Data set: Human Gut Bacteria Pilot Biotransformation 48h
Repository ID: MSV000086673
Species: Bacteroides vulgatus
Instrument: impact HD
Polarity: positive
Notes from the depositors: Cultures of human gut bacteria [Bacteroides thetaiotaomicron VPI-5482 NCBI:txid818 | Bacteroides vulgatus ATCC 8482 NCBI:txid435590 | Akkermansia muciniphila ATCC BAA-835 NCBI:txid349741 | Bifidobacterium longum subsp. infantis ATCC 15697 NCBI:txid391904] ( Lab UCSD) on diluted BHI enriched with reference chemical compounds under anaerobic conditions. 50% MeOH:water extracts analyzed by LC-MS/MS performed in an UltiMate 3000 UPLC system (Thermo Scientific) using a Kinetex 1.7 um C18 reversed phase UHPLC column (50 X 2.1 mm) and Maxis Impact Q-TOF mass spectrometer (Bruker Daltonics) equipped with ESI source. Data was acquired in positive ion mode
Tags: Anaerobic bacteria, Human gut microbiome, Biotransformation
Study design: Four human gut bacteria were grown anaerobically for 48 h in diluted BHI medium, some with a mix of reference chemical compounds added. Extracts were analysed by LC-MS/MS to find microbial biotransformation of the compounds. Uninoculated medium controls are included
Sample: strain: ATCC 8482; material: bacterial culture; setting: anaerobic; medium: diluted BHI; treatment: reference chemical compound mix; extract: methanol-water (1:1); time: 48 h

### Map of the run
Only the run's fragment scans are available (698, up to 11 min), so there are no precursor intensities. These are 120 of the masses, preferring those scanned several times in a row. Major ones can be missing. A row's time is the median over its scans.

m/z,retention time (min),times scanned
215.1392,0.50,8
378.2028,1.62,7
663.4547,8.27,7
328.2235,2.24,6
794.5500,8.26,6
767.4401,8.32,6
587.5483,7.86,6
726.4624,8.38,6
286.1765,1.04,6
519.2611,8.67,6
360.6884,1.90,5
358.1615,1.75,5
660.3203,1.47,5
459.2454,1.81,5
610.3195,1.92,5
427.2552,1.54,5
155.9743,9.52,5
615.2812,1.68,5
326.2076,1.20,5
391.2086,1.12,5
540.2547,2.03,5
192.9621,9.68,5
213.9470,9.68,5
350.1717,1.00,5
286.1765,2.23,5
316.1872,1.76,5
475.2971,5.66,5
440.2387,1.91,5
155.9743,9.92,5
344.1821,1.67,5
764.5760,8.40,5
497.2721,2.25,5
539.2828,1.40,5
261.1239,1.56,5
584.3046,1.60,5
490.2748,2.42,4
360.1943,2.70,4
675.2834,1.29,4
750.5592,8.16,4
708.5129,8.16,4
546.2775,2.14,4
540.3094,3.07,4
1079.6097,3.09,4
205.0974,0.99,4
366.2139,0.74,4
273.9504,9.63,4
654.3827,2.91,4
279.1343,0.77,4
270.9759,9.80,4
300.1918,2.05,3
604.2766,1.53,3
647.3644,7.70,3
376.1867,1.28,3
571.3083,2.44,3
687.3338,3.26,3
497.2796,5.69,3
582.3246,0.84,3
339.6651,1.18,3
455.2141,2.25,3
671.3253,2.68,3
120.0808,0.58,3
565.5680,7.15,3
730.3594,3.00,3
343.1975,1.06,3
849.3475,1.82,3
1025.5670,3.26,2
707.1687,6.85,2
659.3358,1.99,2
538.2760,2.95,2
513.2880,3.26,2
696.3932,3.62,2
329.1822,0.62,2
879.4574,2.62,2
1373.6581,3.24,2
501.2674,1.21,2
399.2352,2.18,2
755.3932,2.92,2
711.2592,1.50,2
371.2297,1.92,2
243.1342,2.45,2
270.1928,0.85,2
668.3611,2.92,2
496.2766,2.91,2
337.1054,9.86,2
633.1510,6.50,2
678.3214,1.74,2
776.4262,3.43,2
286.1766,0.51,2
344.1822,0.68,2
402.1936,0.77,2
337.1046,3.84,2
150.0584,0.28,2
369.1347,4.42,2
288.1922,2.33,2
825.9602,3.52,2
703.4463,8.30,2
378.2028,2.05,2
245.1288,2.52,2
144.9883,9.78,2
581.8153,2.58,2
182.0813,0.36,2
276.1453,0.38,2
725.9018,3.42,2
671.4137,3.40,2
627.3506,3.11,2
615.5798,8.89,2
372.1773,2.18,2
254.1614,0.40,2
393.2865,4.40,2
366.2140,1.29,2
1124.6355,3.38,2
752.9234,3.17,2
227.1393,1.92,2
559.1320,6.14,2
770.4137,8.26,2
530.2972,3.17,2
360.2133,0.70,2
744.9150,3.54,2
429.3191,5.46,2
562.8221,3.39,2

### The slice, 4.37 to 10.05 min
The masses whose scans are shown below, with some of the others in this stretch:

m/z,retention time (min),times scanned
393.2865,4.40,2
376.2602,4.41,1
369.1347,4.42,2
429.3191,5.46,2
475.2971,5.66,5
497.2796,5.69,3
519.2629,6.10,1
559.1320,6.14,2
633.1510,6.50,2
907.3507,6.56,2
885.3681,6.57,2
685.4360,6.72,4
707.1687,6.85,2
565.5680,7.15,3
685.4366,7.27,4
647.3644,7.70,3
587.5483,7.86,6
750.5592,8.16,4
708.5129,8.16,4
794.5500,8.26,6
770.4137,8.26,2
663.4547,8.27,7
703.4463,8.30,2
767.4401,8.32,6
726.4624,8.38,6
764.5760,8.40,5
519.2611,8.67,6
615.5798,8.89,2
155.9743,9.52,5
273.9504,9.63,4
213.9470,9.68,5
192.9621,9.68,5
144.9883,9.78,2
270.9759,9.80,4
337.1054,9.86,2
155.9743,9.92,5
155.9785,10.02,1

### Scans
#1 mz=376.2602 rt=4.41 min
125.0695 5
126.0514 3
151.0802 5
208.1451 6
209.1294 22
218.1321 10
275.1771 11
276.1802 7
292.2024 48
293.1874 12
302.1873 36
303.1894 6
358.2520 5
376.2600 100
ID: [M+H]+ of C21H33N3O3; best candidate, uncertain: CC(C)(C)C(=O)Nc1cc(NC(=O)C(C)(C)C)cc(NC(=O)C(C)(C)C)c1. (p = 0.70).
Peak formulas, by exact mass: 376.2600 = precursor | 302.1873 = C17H24N3O2+ (loss of C4H10O) | 292.2024 = C16H26N3O2+ (loss of C5H8O) | 209.1294 = C11H17N2O2+ (loss of C10H17NO) | 208.1451 = C11H18N3O+ (loss of C10H16O2)
Candidates for C21H33N3O3 [M+H]+, with the chance of each: CC(C)(C)C(=O)Nc1cc(NC(=O)C(C)(C)C)cc(NC(=O)C(C)(C)C)c1: 70% | something else: 30%

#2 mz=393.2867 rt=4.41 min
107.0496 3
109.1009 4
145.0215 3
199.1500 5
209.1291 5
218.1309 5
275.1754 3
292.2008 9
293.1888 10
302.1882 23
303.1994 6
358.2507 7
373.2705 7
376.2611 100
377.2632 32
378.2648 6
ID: Elutes with scan 1, and together they fit one molecule, C21H33N3O3, as [M+H]+ there and [M+NH4]+ here. So this ion is probably C21H37N4O3+.

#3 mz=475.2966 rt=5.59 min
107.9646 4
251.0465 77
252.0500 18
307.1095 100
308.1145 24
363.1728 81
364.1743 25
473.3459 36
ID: C28H44O4P+; most likely C28H43O4P as [M+H]+. No structure assigned. (p = 0.89).
Peak formulas, by exact mass: 363.1728 = C20H28O4P+ (loss of C8H16) | 307.1095 = C16H20O4P+ (loss of C12H24) | 251.0465 = C12H12O4P+

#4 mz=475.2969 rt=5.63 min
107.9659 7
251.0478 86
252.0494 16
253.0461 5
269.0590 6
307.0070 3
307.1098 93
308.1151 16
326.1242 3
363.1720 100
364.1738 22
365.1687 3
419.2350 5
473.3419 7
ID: C28H44O4P+; most likely C28H43O4P as [M+H]+. No structure assigned. (p = 0.90). Likely class: Organic phosphoric acids and derivatives.
Peak formulas, by exact mass: 419.2350 = C24H36O4P+ (loss of C4H8) | 363.1720 = C20H28O4P+ (loss of C8H16) | 307.1098 = C16H20O4P+ (loss of C12H24) | 251.0478 = C12H12O4P+

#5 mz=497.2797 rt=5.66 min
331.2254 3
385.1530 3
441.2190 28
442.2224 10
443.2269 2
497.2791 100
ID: Appears at about the same time as scan 3, and the two masses fit one molecule, C28H43O4P, as [M+H]+ there and [M+Na]+ here. Without that clue: Ion formula probably C24H41N4O5S+. A better scan would help confirm this.

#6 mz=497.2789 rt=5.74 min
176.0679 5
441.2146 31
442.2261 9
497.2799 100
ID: Appears at about the same time as scan 3, and the two masses fit one molecule, C28H43O4P, as [M+H]+ there and [M+Na]+ here. Going by this scan only: Ion formula probably C24H41N4O5S+. A better scan would help confirm this.

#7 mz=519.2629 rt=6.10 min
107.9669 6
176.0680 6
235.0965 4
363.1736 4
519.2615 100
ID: Ion formula probably C32H36N2NaO3+. (p = 0.51).
Peak formulas, by exact mass: 519.2615 = precursor | 363.1736 = C27H23O+ (loss of C5H13N2NaO2) | 235.0965 = C14H14NNaO+• | 176.0680 = C8H11NNaO2+

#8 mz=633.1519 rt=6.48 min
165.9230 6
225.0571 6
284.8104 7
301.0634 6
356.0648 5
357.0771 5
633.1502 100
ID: Reads as siloxane background ion. A better scan would help confirm this. (p = 0.93)

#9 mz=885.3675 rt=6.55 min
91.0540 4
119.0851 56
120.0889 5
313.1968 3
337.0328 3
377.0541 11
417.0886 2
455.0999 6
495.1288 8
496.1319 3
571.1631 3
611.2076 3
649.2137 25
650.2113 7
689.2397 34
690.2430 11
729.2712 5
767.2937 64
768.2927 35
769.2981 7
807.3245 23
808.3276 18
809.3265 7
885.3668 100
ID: [M+H]+ of C53H58O8P2; best candidate, uncertain: CC(C)(c1ccccc1)c1ccc(OP2(=O)OCC3(CO2)COP(=O)(Oc2ccc(C(C)(C)c4ccccc4)cc2C(C)(C)c2ccccc2)OC3)c(C(C)(C)c2ccccc2)c1. (p = 0.55).
Peak formulas, by exact mass: 885.3668 = precursor | 808.3276 = C47H54O8P2+• | 768.2927 = C51H46O3P2+• | 767.2937 = C51H44O5P+ | 571.1631 = C29H33O8P2+ | 495.1288 = C30H25O3P2+ | 377.0541 = C14H19O8P2+ | 119.0851 = C9H11+ | 91.0540 = C7H7+
Candidates for C53H58O8P2 [M+H]+, with the chance of each: CC(C)(c1ccccc1)c1ccc(OP2(=O)OCC3(CO2)COP(=O)(Oc2ccc(C(C)(C)c4ccccc4)cc2C(C)(C)c2ccccc2)OC3)c(C(C)(C)c2ccccc2)c1: 55% | something else: 45%

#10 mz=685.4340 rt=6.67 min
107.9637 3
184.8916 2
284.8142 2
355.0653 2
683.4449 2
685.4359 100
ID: Ion formula probably C42H63NaO4P+. This ion alone may not settle the call.

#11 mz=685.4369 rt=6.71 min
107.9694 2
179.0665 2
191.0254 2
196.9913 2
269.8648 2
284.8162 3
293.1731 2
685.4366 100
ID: Composition C42H63NaO4P+; not identified further. This ion alone may not settle the call.

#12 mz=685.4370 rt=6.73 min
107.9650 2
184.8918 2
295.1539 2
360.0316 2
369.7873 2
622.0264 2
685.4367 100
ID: Composition C42H63NaO4P+; not identified further. This ion alone may not settle the call.

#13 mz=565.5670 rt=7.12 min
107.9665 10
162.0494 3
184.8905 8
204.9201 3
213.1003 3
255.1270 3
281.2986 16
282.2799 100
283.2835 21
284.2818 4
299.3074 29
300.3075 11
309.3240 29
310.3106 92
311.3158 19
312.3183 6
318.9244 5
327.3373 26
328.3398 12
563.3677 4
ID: Ion formula probably C36H73N2O2+. The call may need more than this one scan. (p = 0.83).
Peak formulas, by exact mass: 327.3373 = C20H43N2O+ | 310.3106 = C20H40NO+ | 282.2799 = C18H36NO+
Candidates for C36H72N2O2 [M+H]+, with the chance of each: N-[2-(hexadecanoylamino)ethyl]octadecanamide, CCCCCCCCCCCCCCCCCC(=O)NCCNC(=O)CCCCCCCCCCCCCCC: 11% | CCCCCCCCCCCCCCCC(=O)NCCN(CC)C(=O)CCCCCCCCCCCCCCC (in silico): 5% | something else: 84%

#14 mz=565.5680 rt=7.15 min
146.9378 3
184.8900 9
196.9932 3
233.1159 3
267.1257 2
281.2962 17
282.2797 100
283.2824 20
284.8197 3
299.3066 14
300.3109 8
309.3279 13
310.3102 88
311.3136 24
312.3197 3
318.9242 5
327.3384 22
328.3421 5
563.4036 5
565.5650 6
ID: [M+H]+ of C36H72N2O2; probably N-[2-(hexadecanoylamino)ethyl]octadecanamide, CCCCCCCCCCCCCCCCCC(=O)NCCNC(=O)CCCCCCCCCCCCCCC or a near isomer. (p = 0.73).
Peak formulas, by exact mass: 565.5650 = precursor | 310.3102 = C20H40NO+ | 299.3066 = C18H39N2O+ | 282.2797 = C18H36NO+ | 281.2962 = C18H37N2+

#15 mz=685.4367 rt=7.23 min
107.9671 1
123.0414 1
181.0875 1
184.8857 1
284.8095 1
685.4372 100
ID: Reads as siloxane background ion. A better scan would help confirm this. (p = 0.78)

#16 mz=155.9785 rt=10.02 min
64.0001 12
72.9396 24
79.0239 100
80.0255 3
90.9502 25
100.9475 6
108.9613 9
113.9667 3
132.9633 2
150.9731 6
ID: Reads as inorganic or metal-containing ion. (p = 0.80)

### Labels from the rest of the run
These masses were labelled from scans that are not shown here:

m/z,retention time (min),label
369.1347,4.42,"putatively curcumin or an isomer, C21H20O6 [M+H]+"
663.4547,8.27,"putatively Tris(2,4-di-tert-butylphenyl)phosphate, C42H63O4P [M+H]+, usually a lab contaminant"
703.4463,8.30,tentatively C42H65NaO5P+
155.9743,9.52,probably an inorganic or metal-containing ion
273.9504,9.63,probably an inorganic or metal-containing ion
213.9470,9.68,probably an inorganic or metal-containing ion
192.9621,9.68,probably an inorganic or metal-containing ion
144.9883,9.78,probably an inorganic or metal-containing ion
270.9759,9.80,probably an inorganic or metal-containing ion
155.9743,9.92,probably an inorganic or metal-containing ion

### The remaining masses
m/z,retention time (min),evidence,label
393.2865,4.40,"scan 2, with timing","probably [M+NH4]+ of the molecule that gives 376.2602 (C21H33N3O3), usually a lab contaminant"
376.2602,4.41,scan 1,"tentatively CC(C)(C)C(=O)Nc1cc(NC(=O)C(C)(C)C)cc(NC(=O)C(C)(C)C)c1, C21H33N3O3 [M+H]+, usually a lab contaminant"
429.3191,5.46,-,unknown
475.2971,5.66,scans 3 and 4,probably C28H43O4P [M+H]+
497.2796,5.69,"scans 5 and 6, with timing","tentatively C24H41N4O5S+, though it may just be [M+Na]+ of the molecule that gives 475.2971 (C28H43O4P)"
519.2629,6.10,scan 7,tentatively C32H36N2NaO3+
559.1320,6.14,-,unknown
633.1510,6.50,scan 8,probably a siloxane background ion
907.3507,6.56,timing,"probably [M+Na]+ of the molecule that gives 885.3681 (C53H58O8P2), usually a lab contaminant"
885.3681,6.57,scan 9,"tentatively CC(C)(c1ccccc1)c1ccc(OP2(=O)OCC3(CO2)COP(=O)(Oc2ccc(C(C)(C)c4ccccc4)cc2C(C)(C)c2ccccc2)OC3)c(C(C)(C)c2ccccc2)c1, C53H58O8P2 [M+H]+, usually a lab contaminant"
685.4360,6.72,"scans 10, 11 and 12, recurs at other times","tentatively C42H63NaO4P+ (perhaps background, or a peak's tail)"
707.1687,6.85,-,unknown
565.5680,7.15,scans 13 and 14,"likely N-[2-(hexadecanoylamino)ethyl]octadecanamide or an isomer, C36H72N2O2 [M+H]+, usually a lab contaminant"
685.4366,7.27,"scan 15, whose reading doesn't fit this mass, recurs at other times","unknown (perhaps background, or a peak's tail)"
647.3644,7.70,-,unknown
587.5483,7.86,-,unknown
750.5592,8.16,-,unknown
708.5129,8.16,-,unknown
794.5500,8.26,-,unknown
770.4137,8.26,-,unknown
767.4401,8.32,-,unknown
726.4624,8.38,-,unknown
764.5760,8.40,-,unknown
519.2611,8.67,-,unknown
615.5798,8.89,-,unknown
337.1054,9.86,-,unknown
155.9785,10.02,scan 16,probably an inorganic or metal-containing ion

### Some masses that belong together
- At 4.41 min, 2 masses probably come from one molecule, tentatively CC(C)(C)C(=O)Nc1cc(NC(=O)C(C)(C)C)cc(NC(=O)C(C)(C)C)c1 (C21H33N3O3), usually a lab contaminant: 376.2602 [M+H]+ and 393.2865 [M+NH4]+.
- At 6.57 min, 2 masses probably come from one molecule, tentatively CC(C)(c1ccccc1)c1ccc(OP2(=O)OCC3(CO2)COP(=O)(Oc2ccc(C(C)(C)c4ccccc4)cc2C(C)(C)c2ccccc2)OC3)c(C(C)(C)c2ccccc2)c1 (C53H58O8P2), usually a lab contaminant: 885.3681 [M+H]+ and 907.3507 [M+Na]+.